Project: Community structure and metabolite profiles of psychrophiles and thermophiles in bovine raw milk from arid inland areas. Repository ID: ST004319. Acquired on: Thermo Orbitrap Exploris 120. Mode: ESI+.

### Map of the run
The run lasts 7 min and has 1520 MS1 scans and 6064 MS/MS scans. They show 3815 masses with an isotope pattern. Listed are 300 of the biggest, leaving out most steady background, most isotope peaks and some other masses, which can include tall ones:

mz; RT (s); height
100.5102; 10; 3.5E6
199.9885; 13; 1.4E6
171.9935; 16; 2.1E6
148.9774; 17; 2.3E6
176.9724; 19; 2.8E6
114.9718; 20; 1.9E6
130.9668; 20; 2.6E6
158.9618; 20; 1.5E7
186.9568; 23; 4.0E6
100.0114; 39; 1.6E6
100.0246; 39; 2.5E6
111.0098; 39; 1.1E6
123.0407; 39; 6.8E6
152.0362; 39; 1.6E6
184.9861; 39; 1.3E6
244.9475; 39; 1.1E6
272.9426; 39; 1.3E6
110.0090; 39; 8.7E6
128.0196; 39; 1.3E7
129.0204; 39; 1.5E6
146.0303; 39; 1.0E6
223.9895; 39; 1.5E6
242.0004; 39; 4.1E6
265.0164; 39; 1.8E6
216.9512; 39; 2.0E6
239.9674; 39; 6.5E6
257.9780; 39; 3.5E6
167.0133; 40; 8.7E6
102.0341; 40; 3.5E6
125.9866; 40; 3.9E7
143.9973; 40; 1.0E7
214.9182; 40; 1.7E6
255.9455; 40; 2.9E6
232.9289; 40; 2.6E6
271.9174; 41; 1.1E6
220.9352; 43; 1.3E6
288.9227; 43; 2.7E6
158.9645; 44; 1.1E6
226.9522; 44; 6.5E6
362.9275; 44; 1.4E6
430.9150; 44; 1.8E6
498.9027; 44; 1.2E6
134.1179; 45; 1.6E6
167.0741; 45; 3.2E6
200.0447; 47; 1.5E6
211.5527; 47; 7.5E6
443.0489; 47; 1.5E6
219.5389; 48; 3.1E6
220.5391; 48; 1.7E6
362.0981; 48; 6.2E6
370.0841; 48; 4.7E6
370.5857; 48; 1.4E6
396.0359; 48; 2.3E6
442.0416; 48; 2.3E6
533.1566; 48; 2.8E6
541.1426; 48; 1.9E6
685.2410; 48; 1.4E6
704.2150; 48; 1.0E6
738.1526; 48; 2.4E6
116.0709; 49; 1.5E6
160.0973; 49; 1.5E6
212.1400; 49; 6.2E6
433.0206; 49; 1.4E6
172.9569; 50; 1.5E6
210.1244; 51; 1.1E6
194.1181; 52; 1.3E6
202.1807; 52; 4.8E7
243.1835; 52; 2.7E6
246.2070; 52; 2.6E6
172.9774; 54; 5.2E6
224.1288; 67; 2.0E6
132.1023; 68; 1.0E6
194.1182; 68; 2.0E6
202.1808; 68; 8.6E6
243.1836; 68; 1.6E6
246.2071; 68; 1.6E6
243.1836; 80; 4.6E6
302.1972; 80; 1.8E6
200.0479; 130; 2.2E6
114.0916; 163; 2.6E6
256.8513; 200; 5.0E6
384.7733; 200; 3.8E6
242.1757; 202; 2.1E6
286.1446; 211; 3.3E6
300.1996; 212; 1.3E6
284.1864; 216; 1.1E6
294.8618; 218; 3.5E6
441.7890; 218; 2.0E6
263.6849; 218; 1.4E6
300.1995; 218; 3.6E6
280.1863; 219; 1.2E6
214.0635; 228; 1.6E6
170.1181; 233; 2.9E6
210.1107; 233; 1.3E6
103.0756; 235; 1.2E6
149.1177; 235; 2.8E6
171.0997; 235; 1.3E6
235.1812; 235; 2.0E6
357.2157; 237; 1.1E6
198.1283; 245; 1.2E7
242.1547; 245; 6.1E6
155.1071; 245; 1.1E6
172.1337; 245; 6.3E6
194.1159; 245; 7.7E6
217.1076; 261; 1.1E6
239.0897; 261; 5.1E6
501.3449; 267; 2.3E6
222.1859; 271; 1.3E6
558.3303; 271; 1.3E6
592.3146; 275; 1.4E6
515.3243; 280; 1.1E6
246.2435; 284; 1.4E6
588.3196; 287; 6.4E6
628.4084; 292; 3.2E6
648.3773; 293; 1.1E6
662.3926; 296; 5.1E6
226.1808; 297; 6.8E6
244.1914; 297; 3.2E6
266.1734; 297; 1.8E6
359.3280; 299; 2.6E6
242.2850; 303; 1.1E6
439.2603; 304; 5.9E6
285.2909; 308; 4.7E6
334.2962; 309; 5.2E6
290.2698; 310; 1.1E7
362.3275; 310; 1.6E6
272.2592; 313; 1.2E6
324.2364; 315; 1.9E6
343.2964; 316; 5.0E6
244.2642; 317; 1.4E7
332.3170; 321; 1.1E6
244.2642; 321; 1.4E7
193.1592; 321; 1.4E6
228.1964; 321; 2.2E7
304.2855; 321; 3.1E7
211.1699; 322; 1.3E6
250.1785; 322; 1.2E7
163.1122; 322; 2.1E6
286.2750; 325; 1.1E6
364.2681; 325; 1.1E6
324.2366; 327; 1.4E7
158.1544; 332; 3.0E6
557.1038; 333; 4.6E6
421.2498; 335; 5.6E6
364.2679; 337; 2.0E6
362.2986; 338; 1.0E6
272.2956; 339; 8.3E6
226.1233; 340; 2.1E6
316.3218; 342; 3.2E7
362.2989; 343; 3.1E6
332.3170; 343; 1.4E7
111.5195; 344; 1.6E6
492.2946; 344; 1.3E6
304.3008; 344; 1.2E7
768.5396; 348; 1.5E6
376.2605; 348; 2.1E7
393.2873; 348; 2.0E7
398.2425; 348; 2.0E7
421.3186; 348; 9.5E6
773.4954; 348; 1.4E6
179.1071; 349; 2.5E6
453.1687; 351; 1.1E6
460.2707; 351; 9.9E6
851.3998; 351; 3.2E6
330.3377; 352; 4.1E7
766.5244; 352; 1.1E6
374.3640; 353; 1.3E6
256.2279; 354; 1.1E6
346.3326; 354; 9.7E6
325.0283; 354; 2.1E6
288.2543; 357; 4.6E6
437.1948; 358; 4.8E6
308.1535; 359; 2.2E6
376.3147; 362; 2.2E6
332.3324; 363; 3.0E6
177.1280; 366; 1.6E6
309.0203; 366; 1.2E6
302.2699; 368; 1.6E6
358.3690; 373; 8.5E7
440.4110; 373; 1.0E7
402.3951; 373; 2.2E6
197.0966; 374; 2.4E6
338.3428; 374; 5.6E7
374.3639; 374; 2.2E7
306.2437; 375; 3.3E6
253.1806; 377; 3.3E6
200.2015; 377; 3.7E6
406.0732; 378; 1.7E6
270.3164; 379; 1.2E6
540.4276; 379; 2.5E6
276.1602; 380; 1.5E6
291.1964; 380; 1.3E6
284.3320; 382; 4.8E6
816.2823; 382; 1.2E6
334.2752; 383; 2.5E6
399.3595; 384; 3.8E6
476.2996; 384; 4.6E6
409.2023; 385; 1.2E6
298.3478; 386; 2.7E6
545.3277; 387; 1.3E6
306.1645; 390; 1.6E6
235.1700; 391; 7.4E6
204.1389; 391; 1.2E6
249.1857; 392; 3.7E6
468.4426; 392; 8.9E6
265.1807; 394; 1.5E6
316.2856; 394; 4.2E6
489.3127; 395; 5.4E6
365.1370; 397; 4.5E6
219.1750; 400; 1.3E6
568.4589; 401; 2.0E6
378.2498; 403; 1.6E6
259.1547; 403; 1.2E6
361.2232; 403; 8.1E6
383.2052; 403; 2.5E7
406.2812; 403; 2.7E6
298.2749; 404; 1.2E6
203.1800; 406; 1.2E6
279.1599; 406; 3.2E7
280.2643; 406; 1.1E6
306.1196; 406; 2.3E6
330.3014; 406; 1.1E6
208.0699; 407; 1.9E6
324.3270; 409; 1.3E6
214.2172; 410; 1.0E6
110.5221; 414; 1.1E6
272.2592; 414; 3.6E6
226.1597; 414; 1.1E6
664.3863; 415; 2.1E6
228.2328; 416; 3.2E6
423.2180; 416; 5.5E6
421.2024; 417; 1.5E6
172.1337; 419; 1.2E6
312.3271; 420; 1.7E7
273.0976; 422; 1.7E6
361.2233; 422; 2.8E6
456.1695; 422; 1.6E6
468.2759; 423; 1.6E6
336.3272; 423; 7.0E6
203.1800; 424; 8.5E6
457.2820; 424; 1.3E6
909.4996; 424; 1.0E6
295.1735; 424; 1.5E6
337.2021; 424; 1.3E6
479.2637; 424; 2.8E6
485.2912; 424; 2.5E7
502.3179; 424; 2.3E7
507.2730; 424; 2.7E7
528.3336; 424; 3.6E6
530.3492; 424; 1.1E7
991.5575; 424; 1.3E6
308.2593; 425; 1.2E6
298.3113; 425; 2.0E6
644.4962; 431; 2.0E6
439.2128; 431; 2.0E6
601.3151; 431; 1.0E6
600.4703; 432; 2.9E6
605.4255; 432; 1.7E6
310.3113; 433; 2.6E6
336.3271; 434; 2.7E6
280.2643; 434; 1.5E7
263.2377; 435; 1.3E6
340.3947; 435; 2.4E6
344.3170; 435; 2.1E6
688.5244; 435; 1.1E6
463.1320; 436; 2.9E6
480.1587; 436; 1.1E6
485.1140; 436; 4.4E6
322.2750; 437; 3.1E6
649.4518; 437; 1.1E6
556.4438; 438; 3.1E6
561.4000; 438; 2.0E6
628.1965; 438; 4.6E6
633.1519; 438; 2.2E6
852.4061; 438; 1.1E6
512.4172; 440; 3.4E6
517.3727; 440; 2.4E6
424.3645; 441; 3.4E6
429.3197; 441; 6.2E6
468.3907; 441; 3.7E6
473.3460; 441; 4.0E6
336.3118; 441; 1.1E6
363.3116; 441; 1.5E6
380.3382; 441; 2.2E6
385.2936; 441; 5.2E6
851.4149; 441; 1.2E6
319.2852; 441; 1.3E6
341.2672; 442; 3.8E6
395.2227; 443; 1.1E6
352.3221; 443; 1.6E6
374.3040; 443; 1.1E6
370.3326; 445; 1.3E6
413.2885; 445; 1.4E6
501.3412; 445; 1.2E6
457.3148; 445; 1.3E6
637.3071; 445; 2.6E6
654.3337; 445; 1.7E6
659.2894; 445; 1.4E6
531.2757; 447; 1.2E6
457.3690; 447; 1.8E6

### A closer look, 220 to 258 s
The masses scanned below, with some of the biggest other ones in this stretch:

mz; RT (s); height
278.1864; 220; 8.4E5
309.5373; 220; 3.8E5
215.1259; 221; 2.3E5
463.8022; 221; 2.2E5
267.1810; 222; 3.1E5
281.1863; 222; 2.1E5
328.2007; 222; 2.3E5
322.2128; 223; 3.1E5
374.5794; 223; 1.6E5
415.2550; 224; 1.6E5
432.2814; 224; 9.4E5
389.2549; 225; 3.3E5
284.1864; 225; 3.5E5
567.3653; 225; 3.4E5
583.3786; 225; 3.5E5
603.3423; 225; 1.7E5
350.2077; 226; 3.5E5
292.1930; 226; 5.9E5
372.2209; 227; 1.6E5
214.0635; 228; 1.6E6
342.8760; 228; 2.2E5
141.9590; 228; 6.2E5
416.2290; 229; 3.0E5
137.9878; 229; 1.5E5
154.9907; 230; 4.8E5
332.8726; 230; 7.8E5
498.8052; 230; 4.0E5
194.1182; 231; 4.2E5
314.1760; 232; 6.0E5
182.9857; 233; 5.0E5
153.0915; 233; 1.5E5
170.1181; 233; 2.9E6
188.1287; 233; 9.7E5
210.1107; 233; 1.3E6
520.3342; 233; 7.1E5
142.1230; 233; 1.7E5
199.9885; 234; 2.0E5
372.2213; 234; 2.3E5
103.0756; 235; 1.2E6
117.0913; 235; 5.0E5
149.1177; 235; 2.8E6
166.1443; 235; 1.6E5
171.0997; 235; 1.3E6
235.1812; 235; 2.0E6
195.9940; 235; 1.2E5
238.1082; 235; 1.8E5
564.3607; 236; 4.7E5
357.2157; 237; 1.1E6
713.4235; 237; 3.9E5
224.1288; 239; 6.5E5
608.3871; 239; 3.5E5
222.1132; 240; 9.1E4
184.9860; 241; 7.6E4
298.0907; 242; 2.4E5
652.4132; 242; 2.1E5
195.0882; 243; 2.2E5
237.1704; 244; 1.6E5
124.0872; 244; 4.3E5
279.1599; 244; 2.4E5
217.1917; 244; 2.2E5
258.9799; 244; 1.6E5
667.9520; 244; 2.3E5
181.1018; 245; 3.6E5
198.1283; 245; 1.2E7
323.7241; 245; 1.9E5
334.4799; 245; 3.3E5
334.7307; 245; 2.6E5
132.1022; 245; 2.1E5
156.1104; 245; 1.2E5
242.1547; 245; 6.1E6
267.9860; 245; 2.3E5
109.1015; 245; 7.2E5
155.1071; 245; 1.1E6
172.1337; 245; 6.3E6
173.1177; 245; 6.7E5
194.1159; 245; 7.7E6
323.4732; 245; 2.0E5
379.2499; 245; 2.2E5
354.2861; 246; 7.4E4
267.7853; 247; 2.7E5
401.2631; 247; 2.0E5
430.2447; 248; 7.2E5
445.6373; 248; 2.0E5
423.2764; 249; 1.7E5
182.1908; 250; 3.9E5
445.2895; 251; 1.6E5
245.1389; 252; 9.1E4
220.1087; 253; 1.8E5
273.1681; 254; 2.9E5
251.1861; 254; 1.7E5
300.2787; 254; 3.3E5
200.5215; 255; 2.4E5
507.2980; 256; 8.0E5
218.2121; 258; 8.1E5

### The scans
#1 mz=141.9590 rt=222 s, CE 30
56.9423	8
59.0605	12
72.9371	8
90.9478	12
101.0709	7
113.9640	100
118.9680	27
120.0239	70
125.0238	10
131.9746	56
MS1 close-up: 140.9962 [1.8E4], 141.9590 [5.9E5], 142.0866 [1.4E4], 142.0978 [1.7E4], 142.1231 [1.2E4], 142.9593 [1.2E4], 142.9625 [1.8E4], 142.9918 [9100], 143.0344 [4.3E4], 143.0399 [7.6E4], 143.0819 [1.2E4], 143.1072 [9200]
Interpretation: Likely inorganic or metal-containing ion. Estimated probability 0.80.

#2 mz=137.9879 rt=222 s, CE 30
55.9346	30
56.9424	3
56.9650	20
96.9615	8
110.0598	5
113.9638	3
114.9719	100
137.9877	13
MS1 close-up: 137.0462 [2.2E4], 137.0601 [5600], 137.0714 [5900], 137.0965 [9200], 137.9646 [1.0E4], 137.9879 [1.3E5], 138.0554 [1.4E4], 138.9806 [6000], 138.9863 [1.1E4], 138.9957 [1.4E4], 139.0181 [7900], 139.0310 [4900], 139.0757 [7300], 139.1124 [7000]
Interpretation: Likely inorganic or metal-containing ion. Estimated probability 0.80.

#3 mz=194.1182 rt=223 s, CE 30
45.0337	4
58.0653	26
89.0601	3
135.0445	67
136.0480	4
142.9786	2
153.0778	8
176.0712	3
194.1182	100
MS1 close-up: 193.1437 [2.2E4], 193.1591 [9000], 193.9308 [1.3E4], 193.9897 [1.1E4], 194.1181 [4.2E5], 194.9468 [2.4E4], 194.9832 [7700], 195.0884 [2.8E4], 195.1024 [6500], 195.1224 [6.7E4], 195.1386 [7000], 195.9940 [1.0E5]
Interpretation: [M]+ of C11H16NO2; best candidate, uncertain: (4-carboxyphenyl)methyl-trimethylazanium, C[N+](C)(C)Cc1ccc(C(=O)O)cc1. Estimated probability 0.55.
Peaks:
45.0337 C2H5O+
58.0653 C3H8N+
135.0445 C8H7O2+
194.1182 C11H16NO2+ (precursor)
Possible structures for C11H16NO2 [M]+ (probability):
(4-carboxyphenyl)methyl-trimethylazanium, C[N+](C)(C)Cc1ccc(C(=O)O)cc1: 0.55
(3-carboxyphenyl)methyl-trimethylazanium, C[N+](C)(C)Cc1cccc(C(=O)O)c1: 0.06
none of these: 0.39

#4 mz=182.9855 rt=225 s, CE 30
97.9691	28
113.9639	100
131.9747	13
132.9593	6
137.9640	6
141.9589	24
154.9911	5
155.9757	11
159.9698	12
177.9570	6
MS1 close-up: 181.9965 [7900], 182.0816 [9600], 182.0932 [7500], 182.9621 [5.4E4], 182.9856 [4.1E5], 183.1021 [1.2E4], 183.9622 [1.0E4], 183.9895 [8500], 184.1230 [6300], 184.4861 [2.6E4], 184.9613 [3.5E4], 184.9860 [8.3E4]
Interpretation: Likely inorganic or metal-containing ion. Estimated probability 0.80.

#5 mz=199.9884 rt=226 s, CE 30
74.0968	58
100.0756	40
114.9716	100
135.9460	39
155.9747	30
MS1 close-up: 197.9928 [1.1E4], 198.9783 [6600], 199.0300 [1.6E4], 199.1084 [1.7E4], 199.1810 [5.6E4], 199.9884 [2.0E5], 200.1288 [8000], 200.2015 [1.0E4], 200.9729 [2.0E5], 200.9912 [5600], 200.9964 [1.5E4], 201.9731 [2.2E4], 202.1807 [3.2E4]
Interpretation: Likely inorganic or metal-containing ion. Estimated probability 0.80.

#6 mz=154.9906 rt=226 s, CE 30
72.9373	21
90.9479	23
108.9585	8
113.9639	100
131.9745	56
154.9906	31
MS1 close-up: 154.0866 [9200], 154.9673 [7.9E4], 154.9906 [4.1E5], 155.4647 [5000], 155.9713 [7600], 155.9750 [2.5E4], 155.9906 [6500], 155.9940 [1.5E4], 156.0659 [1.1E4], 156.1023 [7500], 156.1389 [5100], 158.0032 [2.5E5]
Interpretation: Likely inorganic or metal-containing ion. Estimated probability 0.80.

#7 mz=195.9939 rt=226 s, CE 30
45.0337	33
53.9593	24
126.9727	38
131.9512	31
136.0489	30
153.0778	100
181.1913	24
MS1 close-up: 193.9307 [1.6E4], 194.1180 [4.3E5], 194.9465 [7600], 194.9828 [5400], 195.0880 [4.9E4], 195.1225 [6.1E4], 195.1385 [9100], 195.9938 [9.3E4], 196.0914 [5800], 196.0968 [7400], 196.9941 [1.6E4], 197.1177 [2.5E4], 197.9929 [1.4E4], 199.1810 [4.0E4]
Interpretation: Not annotated.

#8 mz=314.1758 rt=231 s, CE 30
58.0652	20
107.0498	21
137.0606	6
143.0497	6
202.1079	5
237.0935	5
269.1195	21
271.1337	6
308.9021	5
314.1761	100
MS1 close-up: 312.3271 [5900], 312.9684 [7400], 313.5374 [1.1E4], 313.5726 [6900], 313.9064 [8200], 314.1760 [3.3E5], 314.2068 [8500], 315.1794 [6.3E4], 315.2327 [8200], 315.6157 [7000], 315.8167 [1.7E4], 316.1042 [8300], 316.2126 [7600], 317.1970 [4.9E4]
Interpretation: Composition C19H24NO3+; not identified further. Estimated probability 1.00.
Peaks:
58.0652 C3H8N+
107.0498 C7H7O+
137.0606 C8H9O2+
143.0497 C10H7O+
271.1337 C17H19O3+
314.1761 C19H24NO3+ (precursor)

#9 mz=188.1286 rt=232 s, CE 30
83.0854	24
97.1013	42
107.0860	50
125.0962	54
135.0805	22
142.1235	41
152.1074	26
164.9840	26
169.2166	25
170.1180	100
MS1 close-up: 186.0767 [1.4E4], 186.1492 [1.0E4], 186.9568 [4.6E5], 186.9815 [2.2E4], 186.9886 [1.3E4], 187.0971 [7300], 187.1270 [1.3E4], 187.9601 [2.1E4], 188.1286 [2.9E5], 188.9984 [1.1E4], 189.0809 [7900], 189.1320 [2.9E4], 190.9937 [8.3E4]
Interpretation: [M+H]+ of C9H17NO3; best candidate, uncertain: 9-amino-9-oxononanoic acid, NC(=O)CCCCCCCC(=O)O. Estimated probability 0.50.
Peaks:
83.0854 C6H11+
97.1013 C7H13+
107.0860 C8H11+
125.0962 C8H13O+
135.0805 C9H11O+
142.1235 C8H16NO+
152.1074 C9H14NO+
170.1180 C9H16NO2+
Possible structures for C9H17NO3 [M+H]+ (probability):
9-amino-9-oxononanoic acid, NC(=O)CCCCCCCC(=O)O: 0.50
8-amino-7-oxononanoic acid, CC(N)C(=O)CCCCCC(=O)O: 0.07
8-amino-2-methyl-8-oxooctanoic acid, CC(CCCCCC(N)=O)C(=O)O: 0.05
none of these: 0.38

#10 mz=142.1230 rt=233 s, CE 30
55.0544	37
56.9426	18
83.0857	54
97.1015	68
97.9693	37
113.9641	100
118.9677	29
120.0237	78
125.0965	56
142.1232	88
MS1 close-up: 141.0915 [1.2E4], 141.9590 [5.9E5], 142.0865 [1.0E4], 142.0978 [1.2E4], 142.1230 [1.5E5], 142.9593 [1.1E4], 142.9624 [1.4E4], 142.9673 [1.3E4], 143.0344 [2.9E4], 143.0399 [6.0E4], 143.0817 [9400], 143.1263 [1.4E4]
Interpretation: Elutes with scan 9, whose fragments include this mass, so it may be a piece broken off in the ion source. Going by this scan only: Composition C8H16NO+; not identified further. Possibly formed in the source. The spectrum may be mixed.

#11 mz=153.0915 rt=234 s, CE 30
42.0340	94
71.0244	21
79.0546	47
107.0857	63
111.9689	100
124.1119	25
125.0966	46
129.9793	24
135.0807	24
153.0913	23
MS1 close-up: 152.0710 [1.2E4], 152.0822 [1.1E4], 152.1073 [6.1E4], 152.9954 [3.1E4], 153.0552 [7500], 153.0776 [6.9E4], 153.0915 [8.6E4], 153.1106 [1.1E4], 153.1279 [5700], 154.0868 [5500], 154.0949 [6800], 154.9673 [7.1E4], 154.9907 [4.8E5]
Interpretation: Ion formula probably C9H13O2+. Possibly formed in the source. The spectrum may be mixed.

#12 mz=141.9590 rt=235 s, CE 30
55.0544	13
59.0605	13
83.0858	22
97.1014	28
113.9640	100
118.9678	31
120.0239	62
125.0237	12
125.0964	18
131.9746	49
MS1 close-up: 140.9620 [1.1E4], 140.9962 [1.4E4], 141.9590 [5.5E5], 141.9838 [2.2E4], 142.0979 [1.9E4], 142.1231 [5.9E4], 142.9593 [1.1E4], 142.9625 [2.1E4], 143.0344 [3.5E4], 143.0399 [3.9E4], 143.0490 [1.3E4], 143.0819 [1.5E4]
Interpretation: Likely inorganic or metal-containing ion. Estimated probability 0.80.

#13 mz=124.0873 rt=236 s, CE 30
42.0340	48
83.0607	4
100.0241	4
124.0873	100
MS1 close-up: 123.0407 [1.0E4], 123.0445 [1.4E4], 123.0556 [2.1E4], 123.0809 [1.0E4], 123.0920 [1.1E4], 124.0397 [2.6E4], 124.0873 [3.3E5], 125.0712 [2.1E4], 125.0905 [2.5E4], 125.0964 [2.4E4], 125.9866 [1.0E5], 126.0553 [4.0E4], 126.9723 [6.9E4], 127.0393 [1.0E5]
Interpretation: Ion C6H10N3+, likely [M+H]+ of C6H9N3; structure open. Estimated probability 0.92.
Peaks:
42.0340 C2H4N+
83.0607 C4H7N2+
124.0873 C6H10N3+ (precursor)
Possible structures for C6H9N3 [M+H]+ (probability):
2,4,6-trimethyl-1,3,5-triazine, Cc1nc(C)nc(C)n1: 0.43
3,3'-Iminobispropanenitrile, N#CCCNCCC#N: 0.10
2,5-dimethylpyrimidin-4-amine, Cc1ncc(C)c(N)n1: 0.03
none of these: 0.44

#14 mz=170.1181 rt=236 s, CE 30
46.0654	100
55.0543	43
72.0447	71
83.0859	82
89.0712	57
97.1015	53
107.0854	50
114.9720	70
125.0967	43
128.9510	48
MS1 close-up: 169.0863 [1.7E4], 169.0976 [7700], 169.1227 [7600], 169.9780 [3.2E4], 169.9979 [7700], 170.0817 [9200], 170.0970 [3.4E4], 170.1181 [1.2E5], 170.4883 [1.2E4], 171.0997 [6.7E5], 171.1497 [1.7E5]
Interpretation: Appears at about the same time as scan 9, and the two masses fit one molecule, C9H17NO3, as [M+H]+ there and [M+H-H2O]+ here. So this ion is probably C9H16NO2+.
Peaks:
46.0654 C2H8N+
55.0543 C4H7+
72.0447 C3H6NO+
83.0859 C6H11+
97.1015 C7H13+
107.0854 C8H11+
125.0967 C8H13O+

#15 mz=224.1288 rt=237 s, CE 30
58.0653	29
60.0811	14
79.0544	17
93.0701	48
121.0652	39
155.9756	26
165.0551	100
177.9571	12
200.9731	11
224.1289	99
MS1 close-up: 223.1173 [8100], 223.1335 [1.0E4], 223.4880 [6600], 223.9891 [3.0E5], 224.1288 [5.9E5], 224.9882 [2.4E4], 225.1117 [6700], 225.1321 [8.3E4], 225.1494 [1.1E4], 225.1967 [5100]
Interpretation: Composition C12H18NO3+; not identified further. Estimated probability 1.00.
Peaks:
58.0653 C3H8N+
60.0811 C3H10N+
79.0544 C6H7+
93.0701 C7H9+
121.0652 C8H9O+
165.0551 C9H9O3+
224.1289 C12H18NO3+ (precursor)

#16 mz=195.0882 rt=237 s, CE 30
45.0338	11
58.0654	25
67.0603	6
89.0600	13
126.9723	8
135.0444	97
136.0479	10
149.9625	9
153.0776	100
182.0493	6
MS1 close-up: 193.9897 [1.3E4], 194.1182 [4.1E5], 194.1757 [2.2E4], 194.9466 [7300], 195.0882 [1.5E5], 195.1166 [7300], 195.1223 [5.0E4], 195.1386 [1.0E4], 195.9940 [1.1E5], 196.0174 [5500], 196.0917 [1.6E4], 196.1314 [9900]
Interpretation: Composition C8H11N4O2+; not identified further. Estimated probability 0.93.
Peaks:
45.0338 C2H5O+
58.0654 C3H8N+
153.0776 C6H9N4O+

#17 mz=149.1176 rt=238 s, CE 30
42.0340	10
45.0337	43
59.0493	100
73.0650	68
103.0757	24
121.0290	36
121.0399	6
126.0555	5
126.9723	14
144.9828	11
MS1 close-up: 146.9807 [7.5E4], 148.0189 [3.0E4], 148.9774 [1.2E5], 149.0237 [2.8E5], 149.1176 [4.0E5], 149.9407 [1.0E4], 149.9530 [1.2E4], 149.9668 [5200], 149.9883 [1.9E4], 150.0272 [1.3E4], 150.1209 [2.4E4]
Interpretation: Ion C7H17O3+, likely [M+H]+ of C7H16O3; structure open. Estimated probability 0.98.
Peaks:
45.0337 C2H5O+
59.0493 C3H7O+
73.0650 C4H9O+
103.0757 C5H11O2+
Possible structures for C7H16O3 [M+H]+ (probability):
1-ethoxy-2-(2-methoxyethoxy)ethane, CCOCCOCCOC: 0.46
none of these: 0.54

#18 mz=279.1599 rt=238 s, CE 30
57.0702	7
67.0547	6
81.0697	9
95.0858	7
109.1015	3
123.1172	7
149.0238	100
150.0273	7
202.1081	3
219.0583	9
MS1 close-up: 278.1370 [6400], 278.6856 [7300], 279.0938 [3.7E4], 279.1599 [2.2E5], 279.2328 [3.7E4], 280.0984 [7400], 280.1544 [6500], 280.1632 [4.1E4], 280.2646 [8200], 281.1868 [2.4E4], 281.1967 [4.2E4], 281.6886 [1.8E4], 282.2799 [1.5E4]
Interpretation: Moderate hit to Dibutyl phthalate, CCCCOC(=O)c1ccccc1C(=O)OCCCC; C16H22O4 as [M+H]+. The formula is firmer than the structure. Ambiguous: Diisobutyl phthalate (CC(C)COC(=O)c1ccccc1C(=O)OCC(C)C) fits too.
Peaks:
57.0702 C4H9+
67.0547 C5H7+
81.0697 C6H9+
95.0858 C7H11+
109.1015 C8H13+
123.1172 C9H15+
149.0238 C8H5O3+

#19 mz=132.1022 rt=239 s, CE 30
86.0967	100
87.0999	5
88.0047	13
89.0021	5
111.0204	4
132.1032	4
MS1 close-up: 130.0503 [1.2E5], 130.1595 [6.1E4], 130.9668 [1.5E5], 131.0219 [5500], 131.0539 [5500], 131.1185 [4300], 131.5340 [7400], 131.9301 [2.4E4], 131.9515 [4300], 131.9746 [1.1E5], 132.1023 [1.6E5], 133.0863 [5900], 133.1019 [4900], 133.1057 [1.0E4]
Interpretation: Ion C6H14NO2+, likely [M+H]+ of C6H13NO2; structure open. Estimated probability 0.97.
Peaks:
86.0967 C5H12N+
132.1032 C6H14NO2+ (precursor)
Possible structures for C6H13NO2 [M+H]+ (probability):
Leucine, CC(C)CC(N)C(=O)O: 0.13
Isoleucine, CCC(C)C(N)C(=O)O: 0.06
Norleucine, CCCCC(N)C(=O)O: 0.04
none of these: 0.77

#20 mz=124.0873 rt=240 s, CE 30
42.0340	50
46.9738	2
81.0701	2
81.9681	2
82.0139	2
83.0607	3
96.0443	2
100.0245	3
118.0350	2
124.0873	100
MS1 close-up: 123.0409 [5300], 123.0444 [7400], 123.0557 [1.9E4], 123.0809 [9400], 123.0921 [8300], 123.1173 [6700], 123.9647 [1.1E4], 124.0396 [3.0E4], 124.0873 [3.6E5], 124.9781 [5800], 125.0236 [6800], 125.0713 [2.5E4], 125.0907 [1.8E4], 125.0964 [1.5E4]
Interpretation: Ion C6H10N3+, likely [M+H]+ of C6H9N3; structure open. Estimated probability 0.90.
Peaks:
42.0340 C2H4N+
83.0607 C4H7N2+
124.0873 C6H10N3+ (precursor)
Possible structures for C6H9N3 [M+H]+ (probability):
2,4,6-trimethyl-1,3,5-triazine, Cc1nc(C)nc(C)n1: 0.43
3,3'-Iminobispropanenitrile, N#CCCNCCC#N: 0.10
2,5-dimethylpyrimidin-4-amine, Cc1ncc(C)c(N)n1: 0.03
none of these: 0.44

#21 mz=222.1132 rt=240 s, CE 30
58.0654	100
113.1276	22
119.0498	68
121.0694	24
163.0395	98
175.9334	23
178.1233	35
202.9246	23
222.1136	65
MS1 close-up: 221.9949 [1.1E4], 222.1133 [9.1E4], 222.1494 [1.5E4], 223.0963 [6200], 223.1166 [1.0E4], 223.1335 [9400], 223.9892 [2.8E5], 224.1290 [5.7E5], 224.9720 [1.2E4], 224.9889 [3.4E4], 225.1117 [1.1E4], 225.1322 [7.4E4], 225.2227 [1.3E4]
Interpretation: Composition C12H16NO3+; not identified further. Estimated probability 1.00.
Peaks:
58.0654 C3H8N+
119.0498 C8H7O+
163.0395 C9H7O3+
178.1233 C11H16NO+
222.1136 C12H16NO3+ (precursor)

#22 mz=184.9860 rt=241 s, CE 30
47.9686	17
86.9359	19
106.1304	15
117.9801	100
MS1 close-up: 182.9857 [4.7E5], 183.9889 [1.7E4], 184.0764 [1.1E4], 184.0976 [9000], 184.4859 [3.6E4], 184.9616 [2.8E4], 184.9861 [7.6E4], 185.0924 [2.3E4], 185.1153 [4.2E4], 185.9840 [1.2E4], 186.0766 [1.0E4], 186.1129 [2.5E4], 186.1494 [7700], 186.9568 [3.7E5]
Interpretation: Likely inorganic or metal-containing ion. Estimated probability 0.65. The spectrum may be mixed.

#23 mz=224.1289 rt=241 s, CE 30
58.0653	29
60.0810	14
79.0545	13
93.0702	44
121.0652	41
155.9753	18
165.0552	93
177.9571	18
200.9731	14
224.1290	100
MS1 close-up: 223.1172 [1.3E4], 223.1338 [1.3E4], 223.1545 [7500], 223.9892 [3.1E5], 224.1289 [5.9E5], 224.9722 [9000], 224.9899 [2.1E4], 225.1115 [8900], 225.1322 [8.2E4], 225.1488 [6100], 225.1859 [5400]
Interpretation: Composition C12H18NO3+; not identified further. Estimated probability 1.00.
Peaks:
58.0653 C3H8N+
60.0810 C3H10N+
79.0545 C6H7+
93.0702 C7H9+
121.0652 C8H9O+
165.0552 C9H9O3+
224.1290 C12H18NO3+ (precursor)

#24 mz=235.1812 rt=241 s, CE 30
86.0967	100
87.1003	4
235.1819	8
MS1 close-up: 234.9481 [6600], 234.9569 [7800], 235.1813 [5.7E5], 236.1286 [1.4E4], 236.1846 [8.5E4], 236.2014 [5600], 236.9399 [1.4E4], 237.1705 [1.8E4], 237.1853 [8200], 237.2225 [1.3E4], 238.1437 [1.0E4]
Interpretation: Ion C14H23N2O+, likely [M+H]+ of C14H22N2O; structure open. Estimated probability 0.99.
Peaks:
86.0967 C5H12N+
235.1819 C14H23N2O+ (precursor)

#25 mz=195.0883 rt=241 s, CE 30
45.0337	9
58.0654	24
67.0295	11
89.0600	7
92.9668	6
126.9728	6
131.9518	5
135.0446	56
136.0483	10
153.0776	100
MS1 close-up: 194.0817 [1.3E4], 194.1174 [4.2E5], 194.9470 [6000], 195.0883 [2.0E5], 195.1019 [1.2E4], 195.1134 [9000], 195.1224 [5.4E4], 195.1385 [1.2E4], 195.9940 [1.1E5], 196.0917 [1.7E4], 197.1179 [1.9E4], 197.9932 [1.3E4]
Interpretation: Composition C8H11N4O2+; not identified further. Estimated probability 0.93.
Peaks:
45.0337 C2H5O+
58.0654 C3H8N+
67.0295 C3H3N2+
153.0776 C6H9N4O+

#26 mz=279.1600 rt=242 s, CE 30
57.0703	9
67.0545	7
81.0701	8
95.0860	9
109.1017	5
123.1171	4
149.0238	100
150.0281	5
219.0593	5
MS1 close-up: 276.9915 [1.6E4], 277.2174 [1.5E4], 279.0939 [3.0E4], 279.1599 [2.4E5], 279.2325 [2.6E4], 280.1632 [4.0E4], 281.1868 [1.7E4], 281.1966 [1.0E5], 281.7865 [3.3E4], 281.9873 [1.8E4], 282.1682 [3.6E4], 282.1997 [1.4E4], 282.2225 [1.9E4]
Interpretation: Level 3: C16H22O4 | [M+H]+ | Dibutyl phthalate or isomer | O=C(OCCCC)c1ccccc1C(=O)OCCCC The spectrum does not separate it from Diisobutyl phthalate (CC(C)COC(=O)c1ccccc1C(=O)OCC(C)C).
Peaks:
57.0703 C4H9+
67.0545 C5H7+
81.0701 C6H9+
95.0860 C7H11+
109.1017 C8H13+
123.1171 C9H15+
149.0238 C8H5O3+

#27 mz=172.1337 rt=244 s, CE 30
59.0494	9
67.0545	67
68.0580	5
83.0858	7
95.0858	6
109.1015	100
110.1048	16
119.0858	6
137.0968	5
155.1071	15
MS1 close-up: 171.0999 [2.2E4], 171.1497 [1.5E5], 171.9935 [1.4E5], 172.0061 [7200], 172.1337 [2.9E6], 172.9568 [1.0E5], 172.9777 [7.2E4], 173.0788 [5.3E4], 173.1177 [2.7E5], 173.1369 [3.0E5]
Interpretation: Ion C9H18NO2+, likely [M+NH4]+ of C9H14O2; structure open. Estimated probability 0.94.
Peaks:
59.0494 C3H7O+
67.0545 C5H7+
83.0858 C6H11+
95.0858 C7H11+
109.1015 C8H13+
119.0858 C9H11+
137.0968 C9H13O+
155.1071 C9H15O2+

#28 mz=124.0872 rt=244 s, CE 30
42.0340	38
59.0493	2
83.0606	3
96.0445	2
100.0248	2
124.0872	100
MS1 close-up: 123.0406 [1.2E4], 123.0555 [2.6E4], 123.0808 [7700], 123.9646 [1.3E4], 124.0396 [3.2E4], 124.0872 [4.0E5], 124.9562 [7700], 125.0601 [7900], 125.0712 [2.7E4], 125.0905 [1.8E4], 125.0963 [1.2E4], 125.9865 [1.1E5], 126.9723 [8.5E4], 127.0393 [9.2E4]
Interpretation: Ion C6H10N3+, likely [M+H]+ of C6H9N3; structure open. Estimated probability 0.92.
Peaks:
42.0340 C2H4N+
83.0606 C4H7N2+
124.0872 C6H10N3+ (precursor)
Possible structures for C6H9N3 [M+H]+ (probability):
2,4,6-trimethyl-1,3,5-triazine, Cc1nc(C)nc(C)n1: 0.43
3,3'-Iminobispropanenitrile, N#CCCNCCC#N: 0.10
2,5-dimethylpyrimidin-4-amine, Cc1ncc(C)c(N)n1: 0.03
none of these: 0.44

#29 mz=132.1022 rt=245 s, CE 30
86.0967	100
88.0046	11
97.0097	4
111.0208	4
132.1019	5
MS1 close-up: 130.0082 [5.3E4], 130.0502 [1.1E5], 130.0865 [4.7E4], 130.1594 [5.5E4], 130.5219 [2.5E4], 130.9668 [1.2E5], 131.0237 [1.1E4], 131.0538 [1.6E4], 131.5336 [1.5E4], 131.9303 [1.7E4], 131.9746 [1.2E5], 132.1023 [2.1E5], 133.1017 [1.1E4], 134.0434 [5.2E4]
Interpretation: Ion C6H14NO2+, likely [M+H]+ of C6H13NO2; structure open. Estimated probability 0.99.
Peaks:
86.0967 C5H12N+
132.1019 C6H14NO2+ (precursor)
Possible structures for C6H13NO2 [M+H]+ (probability):
Leucine, CC(C)CC(N)C(=O)O: 0.13
Isoleucine, CCC(C)C(N)C(=O)O: 0.06
Norleucine, CCCCC(N)C(=O)O: 0.04
none of these: 0.77

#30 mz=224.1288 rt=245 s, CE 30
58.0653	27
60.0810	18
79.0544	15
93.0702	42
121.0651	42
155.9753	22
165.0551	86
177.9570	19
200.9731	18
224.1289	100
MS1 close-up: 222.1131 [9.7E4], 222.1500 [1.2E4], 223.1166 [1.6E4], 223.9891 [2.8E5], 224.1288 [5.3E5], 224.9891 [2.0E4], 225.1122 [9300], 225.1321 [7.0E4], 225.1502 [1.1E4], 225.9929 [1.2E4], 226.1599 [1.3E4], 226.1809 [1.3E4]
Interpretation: Composition C12H18NO3+; not identified further. Estimated probability 1.00.
Peaks:
58.0653 C3H8N+
60.0810 C3H10N+
79.0544 C6H7+
93.0702 C7H9+
121.0651 C8H9O+
165.0551 C9H9O3+
224.1289 C12H18NO3+ (precursor)

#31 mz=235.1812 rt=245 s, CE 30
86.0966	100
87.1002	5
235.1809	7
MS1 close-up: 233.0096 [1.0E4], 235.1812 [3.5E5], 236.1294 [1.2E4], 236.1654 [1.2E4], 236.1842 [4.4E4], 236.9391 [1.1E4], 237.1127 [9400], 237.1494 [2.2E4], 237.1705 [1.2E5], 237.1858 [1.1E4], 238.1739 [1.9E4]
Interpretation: Ion C14H23N2O+, likely [M+H]+ of C14H22N2O; structure open. Estimated probability 0.98.
Peaks:
86.0966 C5H12N+
235.1809 C14H23N2O+ (precursor)

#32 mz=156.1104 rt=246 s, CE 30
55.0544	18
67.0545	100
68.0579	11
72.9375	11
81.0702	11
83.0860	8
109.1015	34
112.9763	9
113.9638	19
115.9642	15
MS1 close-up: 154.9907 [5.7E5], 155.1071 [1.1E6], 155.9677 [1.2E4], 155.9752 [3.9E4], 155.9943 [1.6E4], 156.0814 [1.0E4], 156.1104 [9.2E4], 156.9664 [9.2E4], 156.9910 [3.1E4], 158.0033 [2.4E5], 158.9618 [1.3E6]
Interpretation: Ion C9H15O2+, likely [M+H]+ of C9H14O2; structure open. What was isolated is the M+1 isotope of that ion. Estimated probability 0.85.

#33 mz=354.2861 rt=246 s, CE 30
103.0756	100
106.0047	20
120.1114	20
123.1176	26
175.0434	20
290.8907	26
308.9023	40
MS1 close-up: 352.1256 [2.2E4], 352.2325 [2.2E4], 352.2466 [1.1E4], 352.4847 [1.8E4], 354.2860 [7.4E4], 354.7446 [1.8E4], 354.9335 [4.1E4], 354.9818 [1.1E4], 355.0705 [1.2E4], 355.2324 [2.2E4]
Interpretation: Low-mass fragments fit 123.1176 C9H15+, 103.0756 C5H11O2+. The spectrum may be mixed.

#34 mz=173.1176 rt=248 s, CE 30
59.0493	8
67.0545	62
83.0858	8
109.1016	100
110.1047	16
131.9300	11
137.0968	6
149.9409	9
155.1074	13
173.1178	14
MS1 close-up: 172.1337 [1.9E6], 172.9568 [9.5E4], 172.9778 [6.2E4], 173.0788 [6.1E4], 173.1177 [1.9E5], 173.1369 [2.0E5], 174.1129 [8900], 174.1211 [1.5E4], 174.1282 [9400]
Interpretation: Ion C9H17O3+, likely [M+H]+ of C9H16O3; structure open. Estimated probability 0.93.
Peaks:
59.0493 C3H7O+
67.0545 C5H7+
83.0858 C6H11+
109.1016 C8H13+
137.0968 C9H13O+
155.1074 C9H15O2+
173.1178 C9H17O3+ (precursor)
Possible structures for C9H16O3 [M+H]+ (probability):
FA 9:1+1O, O=CCCCCCCCC(=O)O: 0.14
none of these: 0.86

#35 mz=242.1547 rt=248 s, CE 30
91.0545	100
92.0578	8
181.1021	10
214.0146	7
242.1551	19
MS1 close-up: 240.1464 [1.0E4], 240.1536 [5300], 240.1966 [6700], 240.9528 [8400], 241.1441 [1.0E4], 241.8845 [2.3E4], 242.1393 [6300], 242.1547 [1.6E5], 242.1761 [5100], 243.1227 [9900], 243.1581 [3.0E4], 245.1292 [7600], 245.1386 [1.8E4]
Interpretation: Composition C16H20NO+; not identified further. Estimated probability 0.99.
Peaks:
91.0545 C7H7+
181.1021 C14H13+
242.1551 C16H20NO+ (precursor)

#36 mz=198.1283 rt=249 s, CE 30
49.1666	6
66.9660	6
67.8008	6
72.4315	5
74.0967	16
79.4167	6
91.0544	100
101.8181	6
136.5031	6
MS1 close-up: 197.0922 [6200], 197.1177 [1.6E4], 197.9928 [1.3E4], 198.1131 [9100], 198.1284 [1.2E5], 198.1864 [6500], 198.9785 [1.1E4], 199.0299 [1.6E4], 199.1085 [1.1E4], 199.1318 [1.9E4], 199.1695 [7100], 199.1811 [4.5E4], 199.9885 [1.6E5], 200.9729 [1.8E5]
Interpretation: Composition C14H16N+; not identified further. Estimated probability 1.00.
Peaks:
91.0544 C7H7+

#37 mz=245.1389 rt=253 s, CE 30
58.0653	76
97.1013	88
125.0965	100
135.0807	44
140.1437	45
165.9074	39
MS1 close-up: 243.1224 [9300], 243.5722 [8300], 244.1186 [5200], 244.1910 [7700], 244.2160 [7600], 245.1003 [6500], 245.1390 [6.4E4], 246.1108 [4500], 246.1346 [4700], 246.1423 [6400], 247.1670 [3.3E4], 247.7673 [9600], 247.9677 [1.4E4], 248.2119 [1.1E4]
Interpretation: Ion formula probably C12H21O5+. Estimated probability 0.51.
Peaks:
97.1013 C7H13+
125.0965 C8H13O+
135.0807 C9H11O+

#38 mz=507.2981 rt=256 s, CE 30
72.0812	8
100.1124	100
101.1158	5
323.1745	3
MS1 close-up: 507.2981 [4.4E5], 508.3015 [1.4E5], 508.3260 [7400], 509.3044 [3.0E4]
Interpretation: Low-mass fragments fit 100.1124 C6H14N+, 72.0812 C4H10N+. Ranked ion formulas (unconfirmed): C29H39N4O4+ 0.35.

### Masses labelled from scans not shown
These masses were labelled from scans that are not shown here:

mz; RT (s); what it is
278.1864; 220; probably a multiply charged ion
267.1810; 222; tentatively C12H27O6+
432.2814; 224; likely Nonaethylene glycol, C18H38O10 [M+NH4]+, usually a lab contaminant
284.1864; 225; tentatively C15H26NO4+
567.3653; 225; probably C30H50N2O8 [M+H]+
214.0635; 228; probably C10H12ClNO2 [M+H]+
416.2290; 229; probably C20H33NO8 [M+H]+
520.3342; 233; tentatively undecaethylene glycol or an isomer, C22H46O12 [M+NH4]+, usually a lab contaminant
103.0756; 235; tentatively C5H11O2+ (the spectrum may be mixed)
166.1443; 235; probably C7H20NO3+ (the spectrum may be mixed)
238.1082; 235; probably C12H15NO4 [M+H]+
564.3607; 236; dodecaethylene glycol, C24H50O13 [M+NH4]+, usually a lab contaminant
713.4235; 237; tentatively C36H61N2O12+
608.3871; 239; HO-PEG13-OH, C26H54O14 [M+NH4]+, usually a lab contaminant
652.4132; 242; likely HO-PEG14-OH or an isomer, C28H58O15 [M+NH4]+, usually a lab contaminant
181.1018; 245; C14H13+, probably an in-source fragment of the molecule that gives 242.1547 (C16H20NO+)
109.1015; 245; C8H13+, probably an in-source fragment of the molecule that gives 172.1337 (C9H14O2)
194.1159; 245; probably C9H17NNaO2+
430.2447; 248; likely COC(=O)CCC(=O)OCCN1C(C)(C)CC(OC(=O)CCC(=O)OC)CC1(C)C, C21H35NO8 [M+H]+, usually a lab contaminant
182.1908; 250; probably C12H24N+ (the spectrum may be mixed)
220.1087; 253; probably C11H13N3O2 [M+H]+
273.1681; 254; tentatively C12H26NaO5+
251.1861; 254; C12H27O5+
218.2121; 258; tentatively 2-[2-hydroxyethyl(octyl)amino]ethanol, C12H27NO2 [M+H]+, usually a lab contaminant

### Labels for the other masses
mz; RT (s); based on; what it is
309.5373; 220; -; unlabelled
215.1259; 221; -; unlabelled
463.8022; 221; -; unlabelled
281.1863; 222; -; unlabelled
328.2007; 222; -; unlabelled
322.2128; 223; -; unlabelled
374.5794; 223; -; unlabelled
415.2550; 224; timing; probably [M+H]+ of the molecule that gives 432.2814 (likely Nonaethylene glycol), usually a lab contaminant
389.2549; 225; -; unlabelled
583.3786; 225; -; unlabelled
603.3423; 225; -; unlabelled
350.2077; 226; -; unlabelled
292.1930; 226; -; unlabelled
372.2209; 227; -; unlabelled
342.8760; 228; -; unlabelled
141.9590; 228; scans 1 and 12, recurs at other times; probably an inorganic or metal-containing ion (perhaps background, or a peak's tail)
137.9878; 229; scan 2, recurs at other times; probably an inorganic or metal-containing ion (perhaps background, or a peak's tail)
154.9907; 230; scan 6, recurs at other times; probably an inorganic or metal-containing ion (perhaps background, or a peak's tail)
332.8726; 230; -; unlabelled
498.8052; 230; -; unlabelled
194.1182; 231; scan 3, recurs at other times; tentatively (4-carboxyphenyl)methyl-trimethylazanium, C11H16NO2 [M]+, usually a lab contaminant (perhaps background, or a peak's tail)
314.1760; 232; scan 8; C19H24NO3+
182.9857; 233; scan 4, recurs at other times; probably an inorganic or metal-containing ion (perhaps background, or a peak's tail)
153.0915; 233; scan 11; tentatively C9H13O2+ (the spectrum may be mixed)
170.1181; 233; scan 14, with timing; probably [M+H-H2O]+ of the molecule that gives 188.1287 (tentatively 9-amino-9-oxononanoic acid)
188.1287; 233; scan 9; tentatively 9-amino-9-oxononanoic acid, C9H17NO3 [M+H]+
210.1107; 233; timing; probably [M+Na]+ of the molecule that gives 188.1287 (tentatively 9-amino-9-oxononanoic acid)
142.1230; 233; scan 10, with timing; C8H16NO+, probably an in-source fragment of the molecule that gives 188.1287 (tentatively 9-amino-9-oxononanoic acid)
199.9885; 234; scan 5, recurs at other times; probably an inorganic or metal-containing ion (perhaps background, or a peak's tail)
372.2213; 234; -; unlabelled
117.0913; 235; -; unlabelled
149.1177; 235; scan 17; probably C7H16O3 [M+H]+
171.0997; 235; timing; probably [M+Na]+ of the molecule that gives 149.1177 (C7H16O3)
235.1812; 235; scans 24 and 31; probably C14H22N2O [M+H]+
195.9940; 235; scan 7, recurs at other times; unlabelled (perhaps background, or a peak's tail)
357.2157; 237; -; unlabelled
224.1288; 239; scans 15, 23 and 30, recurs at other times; C12H18NO3+ (perhaps background, or a peak's tail)
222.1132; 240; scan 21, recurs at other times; C12H16NO3+ (perhaps background, or a peak's tail)
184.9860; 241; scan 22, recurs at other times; probably an inorganic or metal-containing ion (perhaps background, or a peak's tail)
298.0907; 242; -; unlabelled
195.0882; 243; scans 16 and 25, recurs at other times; C8H11N4O2+ (perhaps background, or a peak's tail)
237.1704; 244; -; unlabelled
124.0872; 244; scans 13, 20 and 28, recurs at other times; probably C6H9N3 [M+H]+ (perhaps background, or a peak's tail)
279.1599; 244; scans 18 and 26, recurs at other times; tentatively Dibutyl phthalate or an isomer, C16H22O4 [M+H]+, usually a lab contaminant (perhaps background, or a peak's tail)
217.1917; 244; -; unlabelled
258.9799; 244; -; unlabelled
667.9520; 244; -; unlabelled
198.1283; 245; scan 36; C14H16N+
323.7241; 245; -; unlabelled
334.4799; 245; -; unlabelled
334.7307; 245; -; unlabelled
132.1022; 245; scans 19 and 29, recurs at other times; probably C6H13NO2 [M+H]+ (perhaps background, or a peak's tail)
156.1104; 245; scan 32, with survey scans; probably an isotope peak of 155.1071
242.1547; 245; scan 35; C16H20NO+
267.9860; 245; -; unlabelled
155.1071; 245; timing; probably [M+H]+ of the molecule that gives 172.1337 (C9H14O2)
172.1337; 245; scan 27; probably C9H14O2 [M+NH4]+
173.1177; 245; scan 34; probably C9H16O3 [M+H]+
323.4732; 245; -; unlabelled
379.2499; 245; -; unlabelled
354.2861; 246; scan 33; unlabelled
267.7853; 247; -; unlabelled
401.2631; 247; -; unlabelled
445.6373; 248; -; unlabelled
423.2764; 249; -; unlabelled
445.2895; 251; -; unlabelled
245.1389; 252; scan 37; tentatively C12H21O5+
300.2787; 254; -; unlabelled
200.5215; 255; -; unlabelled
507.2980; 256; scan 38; unlabelled

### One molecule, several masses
- At 224 s, 2 masses probably come from one molecule, likely Nonaethylene glycol (C18H38O10), usually a lab contaminant: 432.2814 [M+NH4]+ and 415.2550 [M+H]+.
- At 233 s, 4 masses probably come from one molecule, tentatively 9-amino-9-oxononanoic acid (C9H17NO3): 188.1287 [M+H]+, 210.1107 [M+Na]+, 170.1181 [M+H-H2O]+ and 142.1230 fragment.
- At 235 s, 2 masses probably come from one molecule, C7H16O3: 149.1177 [M+H]+ and 171.0997 [M+Na]+.
- At 245 s, 3 masses probably come from one molecule, C9H14O2: 172.1337 [M+NH4]+, 155.1071 [M+H]+ and 109.1015 fragment.